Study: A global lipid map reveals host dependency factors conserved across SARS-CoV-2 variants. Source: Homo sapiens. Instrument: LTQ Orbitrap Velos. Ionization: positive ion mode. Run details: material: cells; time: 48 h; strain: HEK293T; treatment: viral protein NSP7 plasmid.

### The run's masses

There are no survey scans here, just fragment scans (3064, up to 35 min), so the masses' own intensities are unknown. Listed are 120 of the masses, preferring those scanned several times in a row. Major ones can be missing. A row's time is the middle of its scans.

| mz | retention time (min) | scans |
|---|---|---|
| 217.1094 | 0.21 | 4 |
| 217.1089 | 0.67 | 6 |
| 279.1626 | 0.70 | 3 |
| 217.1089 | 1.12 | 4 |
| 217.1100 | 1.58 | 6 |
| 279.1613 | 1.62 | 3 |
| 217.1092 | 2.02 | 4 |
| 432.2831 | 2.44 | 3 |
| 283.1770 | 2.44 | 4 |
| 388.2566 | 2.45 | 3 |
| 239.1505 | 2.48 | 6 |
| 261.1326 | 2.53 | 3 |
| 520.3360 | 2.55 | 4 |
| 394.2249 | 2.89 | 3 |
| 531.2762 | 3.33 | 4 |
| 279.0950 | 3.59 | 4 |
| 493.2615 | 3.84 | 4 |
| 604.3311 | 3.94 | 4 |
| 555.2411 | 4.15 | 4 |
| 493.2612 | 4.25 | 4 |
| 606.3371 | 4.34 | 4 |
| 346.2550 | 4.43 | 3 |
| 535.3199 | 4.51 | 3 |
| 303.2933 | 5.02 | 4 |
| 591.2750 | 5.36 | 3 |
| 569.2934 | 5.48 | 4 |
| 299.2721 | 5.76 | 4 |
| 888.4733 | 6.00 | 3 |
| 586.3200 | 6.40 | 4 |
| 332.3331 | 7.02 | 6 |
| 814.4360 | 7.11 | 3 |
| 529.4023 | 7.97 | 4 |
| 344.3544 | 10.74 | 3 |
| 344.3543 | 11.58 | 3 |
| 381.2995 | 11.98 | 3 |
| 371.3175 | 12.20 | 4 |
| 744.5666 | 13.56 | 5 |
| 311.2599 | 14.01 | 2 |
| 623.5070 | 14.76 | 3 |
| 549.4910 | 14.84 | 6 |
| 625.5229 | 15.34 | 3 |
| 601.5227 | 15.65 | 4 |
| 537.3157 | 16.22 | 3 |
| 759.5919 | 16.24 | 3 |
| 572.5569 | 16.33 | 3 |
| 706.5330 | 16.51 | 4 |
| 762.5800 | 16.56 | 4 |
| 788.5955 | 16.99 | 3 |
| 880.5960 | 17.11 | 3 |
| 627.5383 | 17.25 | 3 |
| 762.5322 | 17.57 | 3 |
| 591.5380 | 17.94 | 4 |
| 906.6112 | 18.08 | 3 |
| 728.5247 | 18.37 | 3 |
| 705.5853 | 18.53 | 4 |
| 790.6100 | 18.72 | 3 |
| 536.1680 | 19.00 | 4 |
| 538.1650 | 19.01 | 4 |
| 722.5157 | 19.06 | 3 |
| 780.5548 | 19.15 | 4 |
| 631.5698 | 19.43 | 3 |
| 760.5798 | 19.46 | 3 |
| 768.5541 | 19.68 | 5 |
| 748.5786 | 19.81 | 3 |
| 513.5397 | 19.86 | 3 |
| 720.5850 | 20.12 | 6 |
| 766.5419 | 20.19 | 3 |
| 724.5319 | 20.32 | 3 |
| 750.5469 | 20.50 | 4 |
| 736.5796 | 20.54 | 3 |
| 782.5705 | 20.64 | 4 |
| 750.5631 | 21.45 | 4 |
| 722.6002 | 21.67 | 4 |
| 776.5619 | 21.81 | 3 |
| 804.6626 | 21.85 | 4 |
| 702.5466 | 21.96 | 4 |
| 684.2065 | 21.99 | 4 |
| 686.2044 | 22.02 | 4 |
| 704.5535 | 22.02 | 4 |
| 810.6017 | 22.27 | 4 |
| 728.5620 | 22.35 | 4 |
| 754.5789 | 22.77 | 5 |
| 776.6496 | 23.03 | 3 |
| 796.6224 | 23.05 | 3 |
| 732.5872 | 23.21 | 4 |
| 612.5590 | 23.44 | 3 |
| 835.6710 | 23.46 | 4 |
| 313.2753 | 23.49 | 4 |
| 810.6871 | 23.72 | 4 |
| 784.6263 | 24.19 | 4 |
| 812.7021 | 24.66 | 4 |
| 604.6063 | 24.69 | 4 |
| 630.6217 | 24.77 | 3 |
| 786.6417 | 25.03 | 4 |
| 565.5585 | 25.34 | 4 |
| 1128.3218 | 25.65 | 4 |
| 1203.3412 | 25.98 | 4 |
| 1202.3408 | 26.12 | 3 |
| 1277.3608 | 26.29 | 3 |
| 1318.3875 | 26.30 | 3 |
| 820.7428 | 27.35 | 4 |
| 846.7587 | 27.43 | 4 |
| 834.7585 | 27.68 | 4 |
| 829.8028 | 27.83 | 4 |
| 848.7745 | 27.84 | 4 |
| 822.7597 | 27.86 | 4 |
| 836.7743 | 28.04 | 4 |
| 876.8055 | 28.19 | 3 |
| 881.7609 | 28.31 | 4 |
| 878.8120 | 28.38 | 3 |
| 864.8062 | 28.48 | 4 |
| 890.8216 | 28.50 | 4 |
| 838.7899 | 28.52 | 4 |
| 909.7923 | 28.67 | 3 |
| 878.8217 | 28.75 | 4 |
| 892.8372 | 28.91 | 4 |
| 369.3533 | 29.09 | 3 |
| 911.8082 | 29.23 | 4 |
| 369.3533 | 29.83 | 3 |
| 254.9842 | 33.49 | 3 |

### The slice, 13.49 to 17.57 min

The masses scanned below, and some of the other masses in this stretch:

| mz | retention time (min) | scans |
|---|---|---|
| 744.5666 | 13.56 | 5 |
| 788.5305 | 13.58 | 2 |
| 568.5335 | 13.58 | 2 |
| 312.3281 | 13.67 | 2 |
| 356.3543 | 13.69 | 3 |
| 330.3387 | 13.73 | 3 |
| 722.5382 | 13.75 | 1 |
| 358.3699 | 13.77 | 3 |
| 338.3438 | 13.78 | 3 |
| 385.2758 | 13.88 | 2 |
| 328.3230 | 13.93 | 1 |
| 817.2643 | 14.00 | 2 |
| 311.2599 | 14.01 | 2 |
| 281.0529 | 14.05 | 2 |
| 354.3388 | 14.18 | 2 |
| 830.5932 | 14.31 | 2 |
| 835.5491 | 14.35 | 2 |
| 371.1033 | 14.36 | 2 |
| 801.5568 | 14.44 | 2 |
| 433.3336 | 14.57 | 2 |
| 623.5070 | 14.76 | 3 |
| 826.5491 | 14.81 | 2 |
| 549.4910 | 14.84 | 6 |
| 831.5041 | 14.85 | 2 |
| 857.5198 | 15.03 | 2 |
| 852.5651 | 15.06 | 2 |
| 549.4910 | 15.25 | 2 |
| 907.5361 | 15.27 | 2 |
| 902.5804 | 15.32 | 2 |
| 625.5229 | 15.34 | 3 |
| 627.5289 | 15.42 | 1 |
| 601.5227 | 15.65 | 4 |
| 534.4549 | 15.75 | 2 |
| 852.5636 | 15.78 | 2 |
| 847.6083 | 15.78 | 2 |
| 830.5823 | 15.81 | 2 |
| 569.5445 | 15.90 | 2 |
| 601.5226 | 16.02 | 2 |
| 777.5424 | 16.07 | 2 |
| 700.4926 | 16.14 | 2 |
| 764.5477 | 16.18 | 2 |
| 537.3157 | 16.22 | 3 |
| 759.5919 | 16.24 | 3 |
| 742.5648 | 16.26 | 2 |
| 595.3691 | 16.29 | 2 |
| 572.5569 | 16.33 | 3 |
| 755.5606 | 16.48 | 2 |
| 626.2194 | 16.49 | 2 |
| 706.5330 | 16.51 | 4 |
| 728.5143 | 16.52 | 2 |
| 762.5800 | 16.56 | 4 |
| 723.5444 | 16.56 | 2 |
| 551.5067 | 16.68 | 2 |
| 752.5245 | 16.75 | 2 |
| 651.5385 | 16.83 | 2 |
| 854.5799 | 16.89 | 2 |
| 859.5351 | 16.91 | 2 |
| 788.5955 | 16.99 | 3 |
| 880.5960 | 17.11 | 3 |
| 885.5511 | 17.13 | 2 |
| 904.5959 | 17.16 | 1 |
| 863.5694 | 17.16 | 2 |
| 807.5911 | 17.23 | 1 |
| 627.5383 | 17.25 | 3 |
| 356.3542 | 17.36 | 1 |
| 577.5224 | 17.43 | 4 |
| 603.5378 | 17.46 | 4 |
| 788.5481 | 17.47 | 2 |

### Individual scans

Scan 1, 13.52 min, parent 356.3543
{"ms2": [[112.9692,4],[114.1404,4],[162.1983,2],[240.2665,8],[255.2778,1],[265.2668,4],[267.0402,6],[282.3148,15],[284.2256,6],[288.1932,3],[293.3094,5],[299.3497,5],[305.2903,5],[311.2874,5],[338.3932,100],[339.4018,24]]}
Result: The ion is C22H46NO2+. Some main peaks are unassigned, so the spectrum may be mixed.

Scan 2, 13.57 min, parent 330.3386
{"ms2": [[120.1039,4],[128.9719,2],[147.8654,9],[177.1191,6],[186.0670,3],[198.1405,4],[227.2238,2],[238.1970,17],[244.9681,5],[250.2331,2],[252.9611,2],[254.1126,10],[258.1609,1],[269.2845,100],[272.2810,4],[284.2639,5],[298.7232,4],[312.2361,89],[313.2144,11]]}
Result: The ion is C20H44NO2+. Some main peaks are unassigned, so the spectrum may be mixed.

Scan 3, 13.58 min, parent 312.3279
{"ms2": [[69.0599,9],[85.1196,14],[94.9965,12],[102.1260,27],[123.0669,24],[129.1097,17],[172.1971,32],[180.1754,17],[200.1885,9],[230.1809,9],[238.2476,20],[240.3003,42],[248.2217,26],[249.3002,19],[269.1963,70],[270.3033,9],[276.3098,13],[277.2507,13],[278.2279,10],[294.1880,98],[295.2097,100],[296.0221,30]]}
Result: Ion formula probably C20H42NO+. This scan alone may not settle the call. Some main peaks are unassigned, so the spectrum may be mixed.

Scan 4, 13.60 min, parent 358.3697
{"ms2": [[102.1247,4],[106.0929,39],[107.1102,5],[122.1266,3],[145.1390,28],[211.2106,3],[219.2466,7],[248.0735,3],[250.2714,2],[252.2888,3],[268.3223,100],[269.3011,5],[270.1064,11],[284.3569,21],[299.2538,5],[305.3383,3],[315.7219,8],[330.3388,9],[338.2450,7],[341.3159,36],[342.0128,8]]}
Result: Ion formula probably C22H48NO2+.

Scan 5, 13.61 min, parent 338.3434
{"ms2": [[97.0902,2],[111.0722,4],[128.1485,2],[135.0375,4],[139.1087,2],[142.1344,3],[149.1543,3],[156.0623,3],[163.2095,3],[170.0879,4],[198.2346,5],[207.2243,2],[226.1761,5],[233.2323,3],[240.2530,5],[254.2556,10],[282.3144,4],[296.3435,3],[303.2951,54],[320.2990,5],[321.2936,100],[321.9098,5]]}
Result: The ion is C22H44NO+. This scan alone may not settle the call. Some main peaks are unassigned, so the spectrum may be mixed.

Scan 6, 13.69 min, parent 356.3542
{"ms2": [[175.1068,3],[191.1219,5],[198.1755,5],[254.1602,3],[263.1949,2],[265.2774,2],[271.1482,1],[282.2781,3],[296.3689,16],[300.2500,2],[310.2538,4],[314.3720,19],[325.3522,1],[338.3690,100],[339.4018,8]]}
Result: The ion is C22H46NO2+. This scan alone may not settle the call. Some main peaks are unassigned, so the spectrum may be mixed.

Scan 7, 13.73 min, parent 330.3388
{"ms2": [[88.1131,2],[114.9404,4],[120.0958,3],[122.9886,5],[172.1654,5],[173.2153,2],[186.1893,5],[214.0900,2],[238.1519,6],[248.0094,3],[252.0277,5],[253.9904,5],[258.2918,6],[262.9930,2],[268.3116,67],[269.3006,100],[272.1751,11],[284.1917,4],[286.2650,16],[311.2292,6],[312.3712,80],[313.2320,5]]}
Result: The ion is C20H44NO2+. This scan alone may not settle the call. Some main peaks are unassigned, so the spectrum may be mixed.

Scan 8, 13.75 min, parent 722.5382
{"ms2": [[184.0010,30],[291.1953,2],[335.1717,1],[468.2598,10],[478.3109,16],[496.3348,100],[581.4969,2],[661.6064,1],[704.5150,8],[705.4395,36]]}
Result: Ion formula probably C38H77NO9P+. This scan alone may not settle the call.

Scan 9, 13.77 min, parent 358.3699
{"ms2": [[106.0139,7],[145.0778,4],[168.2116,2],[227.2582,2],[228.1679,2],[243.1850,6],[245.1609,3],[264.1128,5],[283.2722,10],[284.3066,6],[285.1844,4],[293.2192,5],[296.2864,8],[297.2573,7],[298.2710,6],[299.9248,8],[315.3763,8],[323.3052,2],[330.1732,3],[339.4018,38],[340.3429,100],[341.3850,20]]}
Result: Ion formula probably C22H48NO2+.

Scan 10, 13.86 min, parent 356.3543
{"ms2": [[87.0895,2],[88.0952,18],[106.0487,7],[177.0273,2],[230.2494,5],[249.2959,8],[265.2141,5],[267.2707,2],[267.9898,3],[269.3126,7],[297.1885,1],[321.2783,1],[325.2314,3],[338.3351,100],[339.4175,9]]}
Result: The ion is C22H46NO2+. Some main peaks are unassigned, so the spectrum may be mixed.

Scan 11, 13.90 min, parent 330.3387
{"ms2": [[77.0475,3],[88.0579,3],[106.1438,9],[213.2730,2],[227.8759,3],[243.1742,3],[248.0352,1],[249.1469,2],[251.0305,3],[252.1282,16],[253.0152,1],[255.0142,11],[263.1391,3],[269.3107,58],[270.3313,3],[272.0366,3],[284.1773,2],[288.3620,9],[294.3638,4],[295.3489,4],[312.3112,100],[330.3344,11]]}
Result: Ion formula probably C20H44NO2+. Some main peaks are unassigned, so the spectrum may be mixed.

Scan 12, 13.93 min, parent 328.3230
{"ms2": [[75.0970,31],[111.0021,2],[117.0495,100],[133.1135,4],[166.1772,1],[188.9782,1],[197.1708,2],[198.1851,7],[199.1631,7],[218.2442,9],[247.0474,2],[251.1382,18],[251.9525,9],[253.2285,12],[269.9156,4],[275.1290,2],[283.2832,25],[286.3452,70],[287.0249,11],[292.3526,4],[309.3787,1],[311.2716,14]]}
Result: The ion is C20H42NO2+. Some main peaks are unassigned, so the spectrum may be mixed.

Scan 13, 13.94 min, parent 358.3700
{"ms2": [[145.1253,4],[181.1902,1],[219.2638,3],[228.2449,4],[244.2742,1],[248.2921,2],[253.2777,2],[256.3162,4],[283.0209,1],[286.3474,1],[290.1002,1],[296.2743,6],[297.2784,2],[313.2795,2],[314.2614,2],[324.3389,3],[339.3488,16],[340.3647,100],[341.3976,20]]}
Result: The ion is C22H48NO2+.

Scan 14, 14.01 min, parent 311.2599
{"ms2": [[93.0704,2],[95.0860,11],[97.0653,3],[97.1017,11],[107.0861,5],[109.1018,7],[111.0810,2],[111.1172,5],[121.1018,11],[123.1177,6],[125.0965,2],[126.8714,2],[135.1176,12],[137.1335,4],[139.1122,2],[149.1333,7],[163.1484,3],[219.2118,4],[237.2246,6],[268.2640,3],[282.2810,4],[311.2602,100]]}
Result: The ion is C19H35O3+. Confidence 1.00.
Assigned peaks:
  93.0704 C7H9+
  95.0860 C7H11+
  97.0653 C6H9O+
  97.1017 C7H13+
  107.0861 C8H11+
  109.1018 C8H13+
  111.0810 C7H11O+
  111.1172 C8H15+
  121.1018 C9H13+
  123.1177 C9H15+
  125.0965 C8H13O+
  135.1176 C10H15+
  137.1335 C10H17+
  139.1122 C9H15O+
  149.1333 C11H17+
  163.1484 C12H19+
  219.2118 C16H27+ (loss of C3H8O3)
  311.2602 C19H35O3+ (precursor)

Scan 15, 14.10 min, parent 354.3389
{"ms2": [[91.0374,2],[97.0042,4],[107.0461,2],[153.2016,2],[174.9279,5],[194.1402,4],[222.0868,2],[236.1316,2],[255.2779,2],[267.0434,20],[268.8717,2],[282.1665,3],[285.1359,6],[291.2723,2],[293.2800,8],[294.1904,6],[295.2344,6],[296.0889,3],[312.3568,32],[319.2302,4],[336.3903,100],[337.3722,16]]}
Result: Ion formula probably C22H44NO2+. This scan alone may not settle the call. Some main peaks are unassigned, so the spectrum may be mixed.

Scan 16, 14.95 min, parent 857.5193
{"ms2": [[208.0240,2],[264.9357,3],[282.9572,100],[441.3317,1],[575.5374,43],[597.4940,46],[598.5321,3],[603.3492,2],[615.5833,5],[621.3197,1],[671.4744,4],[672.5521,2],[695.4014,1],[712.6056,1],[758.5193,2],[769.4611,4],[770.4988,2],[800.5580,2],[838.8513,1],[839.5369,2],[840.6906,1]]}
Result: The ion is C43H79NaO13P+. This scan alone may not settle the call.

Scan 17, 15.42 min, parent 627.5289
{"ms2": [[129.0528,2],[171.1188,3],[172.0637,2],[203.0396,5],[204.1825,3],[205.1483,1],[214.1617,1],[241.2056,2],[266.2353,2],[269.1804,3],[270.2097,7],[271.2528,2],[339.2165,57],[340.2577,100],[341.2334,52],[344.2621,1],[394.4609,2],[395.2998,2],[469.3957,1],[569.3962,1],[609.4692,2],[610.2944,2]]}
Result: Ion formula probably C41H69O4+. The selected precursor is its M+2 isotope peak.

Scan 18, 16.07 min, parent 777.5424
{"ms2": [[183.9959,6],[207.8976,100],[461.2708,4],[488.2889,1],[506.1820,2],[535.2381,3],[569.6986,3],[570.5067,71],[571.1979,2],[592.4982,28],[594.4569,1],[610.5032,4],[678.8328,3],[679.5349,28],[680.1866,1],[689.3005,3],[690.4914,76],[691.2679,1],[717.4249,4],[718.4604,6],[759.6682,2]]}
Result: Ion formula probably C40H78N2O10P+.

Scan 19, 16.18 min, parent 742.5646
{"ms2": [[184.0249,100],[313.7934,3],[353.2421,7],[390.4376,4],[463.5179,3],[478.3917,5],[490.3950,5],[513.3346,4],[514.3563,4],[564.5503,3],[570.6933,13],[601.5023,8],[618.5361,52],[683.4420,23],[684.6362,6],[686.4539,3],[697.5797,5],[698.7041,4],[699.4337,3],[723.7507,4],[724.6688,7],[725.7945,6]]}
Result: Tentative formulas, best first: C45H76NO7+ 0.18. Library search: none.

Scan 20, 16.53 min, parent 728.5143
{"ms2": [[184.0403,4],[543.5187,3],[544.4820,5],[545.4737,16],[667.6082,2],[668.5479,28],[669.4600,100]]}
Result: Ion formula probably C38H74NNaO8P+. The selected precursor is its M+2 isotope peak.

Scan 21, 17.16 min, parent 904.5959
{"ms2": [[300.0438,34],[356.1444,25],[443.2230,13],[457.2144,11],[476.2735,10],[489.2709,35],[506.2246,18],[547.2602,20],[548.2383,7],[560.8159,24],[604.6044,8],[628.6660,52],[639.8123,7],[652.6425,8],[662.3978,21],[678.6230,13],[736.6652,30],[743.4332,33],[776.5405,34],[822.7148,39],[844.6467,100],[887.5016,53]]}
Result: Ion formula probably C47H87NO13P+.

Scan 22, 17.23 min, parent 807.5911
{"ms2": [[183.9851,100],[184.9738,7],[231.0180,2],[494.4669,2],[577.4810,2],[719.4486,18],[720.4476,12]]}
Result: Ion formula probably C42H84N2O10P+. This scan alone may not settle the call.

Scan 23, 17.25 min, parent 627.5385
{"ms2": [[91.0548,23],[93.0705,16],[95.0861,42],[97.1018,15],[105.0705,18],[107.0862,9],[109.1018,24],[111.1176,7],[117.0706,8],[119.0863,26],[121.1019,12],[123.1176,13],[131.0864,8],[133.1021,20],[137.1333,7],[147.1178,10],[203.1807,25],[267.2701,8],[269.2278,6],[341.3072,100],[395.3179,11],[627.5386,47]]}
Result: Ion formula probably C41H71O4+.
Assigned peaks:
  91.0548 C7H7+
  93.0705 C7H9+
  95.0861 C7H11+
  97.1018 C7H13+
  105.0705 C8H9+
  107.0862 C8H11+
  109.1018 C8H13+
  111.1176 C8H15+
  117.0706 C9H9+
  119.0863 C9H11+
  121.1019 C9H13+
  123.1176 C9H15+
  131.0864 C10H11+
  133.1021 C10H13+
  137.1333 C10H17+
  147.1178 C11H15+
  203.1807 C15H23+
  267.2701 C18H35O+
  269.2278 C20H29+
  341.3072 C21H41O3+
  395.3179 C24H43O4+
  627.5386 C41H71O4+ (precursor)

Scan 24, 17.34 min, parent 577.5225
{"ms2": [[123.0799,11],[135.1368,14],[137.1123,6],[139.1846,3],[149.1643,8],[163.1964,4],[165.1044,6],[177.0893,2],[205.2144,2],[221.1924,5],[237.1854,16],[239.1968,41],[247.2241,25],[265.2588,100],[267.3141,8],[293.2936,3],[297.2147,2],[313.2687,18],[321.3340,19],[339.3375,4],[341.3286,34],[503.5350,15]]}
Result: The ion is C37H69O4+. This scan alone may not settle the call. Some main peaks are unassigned, so the spectrum may be mixed.

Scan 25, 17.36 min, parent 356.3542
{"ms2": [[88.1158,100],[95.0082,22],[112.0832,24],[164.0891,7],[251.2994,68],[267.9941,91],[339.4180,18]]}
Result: The ion is C22H46NO2+. Some main peaks are unassigned, so the spectrum may be mixed.

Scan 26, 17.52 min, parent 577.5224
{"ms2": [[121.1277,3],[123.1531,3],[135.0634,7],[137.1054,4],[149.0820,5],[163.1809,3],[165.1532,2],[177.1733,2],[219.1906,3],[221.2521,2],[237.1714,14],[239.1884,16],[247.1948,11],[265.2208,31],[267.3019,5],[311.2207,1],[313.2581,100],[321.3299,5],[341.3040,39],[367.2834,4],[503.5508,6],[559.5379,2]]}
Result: The ion is C37H69O4+. This scan alone may not settle the call. Some main peaks are unassigned, so the spectrum may be mixed.

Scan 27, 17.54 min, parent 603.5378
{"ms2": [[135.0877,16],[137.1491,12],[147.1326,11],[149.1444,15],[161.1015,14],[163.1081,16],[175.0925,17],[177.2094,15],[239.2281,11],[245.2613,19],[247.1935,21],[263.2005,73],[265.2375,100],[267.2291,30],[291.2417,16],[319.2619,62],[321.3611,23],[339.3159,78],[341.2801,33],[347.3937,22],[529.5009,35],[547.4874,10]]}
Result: Ion formula probably C39H71O4+. Some main peaks are unassigned, so the spectrum may be mixed.

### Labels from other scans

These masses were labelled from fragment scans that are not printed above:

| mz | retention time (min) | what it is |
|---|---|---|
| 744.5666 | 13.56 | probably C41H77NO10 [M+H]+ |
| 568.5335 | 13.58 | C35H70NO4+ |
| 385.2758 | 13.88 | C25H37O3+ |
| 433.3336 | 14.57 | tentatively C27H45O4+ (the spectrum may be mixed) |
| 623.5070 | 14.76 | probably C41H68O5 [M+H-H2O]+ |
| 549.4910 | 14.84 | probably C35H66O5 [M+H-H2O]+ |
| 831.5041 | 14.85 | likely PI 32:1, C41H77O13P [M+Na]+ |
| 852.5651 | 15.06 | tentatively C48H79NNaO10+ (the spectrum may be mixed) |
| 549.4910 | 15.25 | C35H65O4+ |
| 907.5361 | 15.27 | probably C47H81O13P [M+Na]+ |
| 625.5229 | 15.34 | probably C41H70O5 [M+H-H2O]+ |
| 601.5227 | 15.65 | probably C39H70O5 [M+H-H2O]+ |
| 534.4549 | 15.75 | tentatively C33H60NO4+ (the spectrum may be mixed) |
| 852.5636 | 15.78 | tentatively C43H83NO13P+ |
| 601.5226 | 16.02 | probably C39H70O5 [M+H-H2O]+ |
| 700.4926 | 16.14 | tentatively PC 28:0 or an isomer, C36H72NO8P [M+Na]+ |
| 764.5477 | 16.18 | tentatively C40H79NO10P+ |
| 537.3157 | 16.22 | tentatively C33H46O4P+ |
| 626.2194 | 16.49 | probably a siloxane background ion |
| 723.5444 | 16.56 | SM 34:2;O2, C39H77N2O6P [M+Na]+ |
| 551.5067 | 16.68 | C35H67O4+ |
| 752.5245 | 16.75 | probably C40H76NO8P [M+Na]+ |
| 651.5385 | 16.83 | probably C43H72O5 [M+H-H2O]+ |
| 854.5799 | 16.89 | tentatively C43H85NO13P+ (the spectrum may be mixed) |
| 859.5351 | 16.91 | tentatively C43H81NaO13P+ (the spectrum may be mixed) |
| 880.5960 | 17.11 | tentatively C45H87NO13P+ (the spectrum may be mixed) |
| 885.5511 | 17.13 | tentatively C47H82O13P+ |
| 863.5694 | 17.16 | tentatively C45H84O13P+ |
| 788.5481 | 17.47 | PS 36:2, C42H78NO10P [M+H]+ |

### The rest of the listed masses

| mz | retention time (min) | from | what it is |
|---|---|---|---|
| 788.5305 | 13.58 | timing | probably [M+2Na-H]+ of the molecule that gives 744.5666 (C41H77NO10) |
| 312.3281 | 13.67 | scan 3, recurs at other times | tentatively C20H42NO+ (the spectrum may be mixed) (perhaps background, or a peak's tail) |
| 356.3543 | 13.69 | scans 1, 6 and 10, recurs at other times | probably C22H46NO2+ (the spectrum may be mixed) (perhaps background, or a peak's tail) |
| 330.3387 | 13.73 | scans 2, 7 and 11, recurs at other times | probably C20H44NO2+ (the spectrum may be mixed) (perhaps background, or a peak's tail) |
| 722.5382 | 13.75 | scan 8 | tentatively C38H77NO9P+ |
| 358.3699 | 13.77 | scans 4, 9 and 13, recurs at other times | tentatively C22H48NO2+ (perhaps background, or a peak's tail) |
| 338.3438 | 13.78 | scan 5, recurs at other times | probably C22H44NO+ (the spectrum may be mixed) (perhaps background, or a peak's tail) |
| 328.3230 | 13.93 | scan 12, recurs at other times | probably C20H42NO2+ (the spectrum may be mixed) (perhaps background, or a peak's tail) |
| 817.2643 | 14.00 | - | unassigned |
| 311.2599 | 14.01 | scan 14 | C19H35O3+ |
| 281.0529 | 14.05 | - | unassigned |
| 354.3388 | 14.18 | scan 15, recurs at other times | tentatively C22H44NO2+ (the spectrum may be mixed) (perhaps background, or a peak's tail) |
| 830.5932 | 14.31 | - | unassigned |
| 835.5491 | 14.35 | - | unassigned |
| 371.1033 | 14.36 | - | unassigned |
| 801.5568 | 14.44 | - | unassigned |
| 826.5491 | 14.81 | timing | probably [M+NH4]+ of the molecule that gives 831.5041 (likely PI 32:1) |
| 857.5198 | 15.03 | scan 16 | probably C43H79NaO13P+ |
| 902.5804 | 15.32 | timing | probably [M+NH4]+ of the molecule that gives 907.5361 (C47H81O13P) |
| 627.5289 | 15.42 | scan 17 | perhaps an isotope peak of C41H69O4+ |
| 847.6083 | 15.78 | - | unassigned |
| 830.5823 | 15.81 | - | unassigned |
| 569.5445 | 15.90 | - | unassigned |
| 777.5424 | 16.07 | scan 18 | tentatively C40H78N2O10P+ |
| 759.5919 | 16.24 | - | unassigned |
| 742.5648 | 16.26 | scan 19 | unassigned |
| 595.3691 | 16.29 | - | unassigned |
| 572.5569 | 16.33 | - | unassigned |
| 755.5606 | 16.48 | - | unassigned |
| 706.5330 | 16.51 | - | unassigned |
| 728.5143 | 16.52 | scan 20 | perhaps an isotope peak of C38H74NNaO8P+ |
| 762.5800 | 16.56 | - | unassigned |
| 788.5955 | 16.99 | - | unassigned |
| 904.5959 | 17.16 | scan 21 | tentatively C47H87NO13P+ |
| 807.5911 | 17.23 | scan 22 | tentatively C42H84N2O10P+ |
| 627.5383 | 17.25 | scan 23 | tentatively C41H71O4+ |
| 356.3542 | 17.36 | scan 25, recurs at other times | probably C22H46NO2+ (the spectrum may be mixed) (perhaps background, or a peak's tail) |
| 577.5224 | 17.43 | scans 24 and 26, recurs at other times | probably C37H69O4+ (the spectrum may be mixed) (perhaps background, or a peak's tail) |
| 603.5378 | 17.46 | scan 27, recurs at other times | tentatively C39H71O4+ (the spectrum may be mixed) (perhaps background, or a peak's tail) |

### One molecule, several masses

- At 13.56 min, 2 masses probably come from one molecule, C41H77NO10: 744.5666 [M+H]+ and 788.5305 [M+2Na-H]+.
- At 14.85 min, 2 masses probably come from one molecule, likely PI 32:1 (C41H77O13P): 831.5041 [M+Na]+ and 826.5491 [M+NH4]+.
- At 15.27 min, 2 masses probably come from one molecule, C47H81O13P: 907.5361 [M+Na]+ and 902.5804 [M+NH4]+.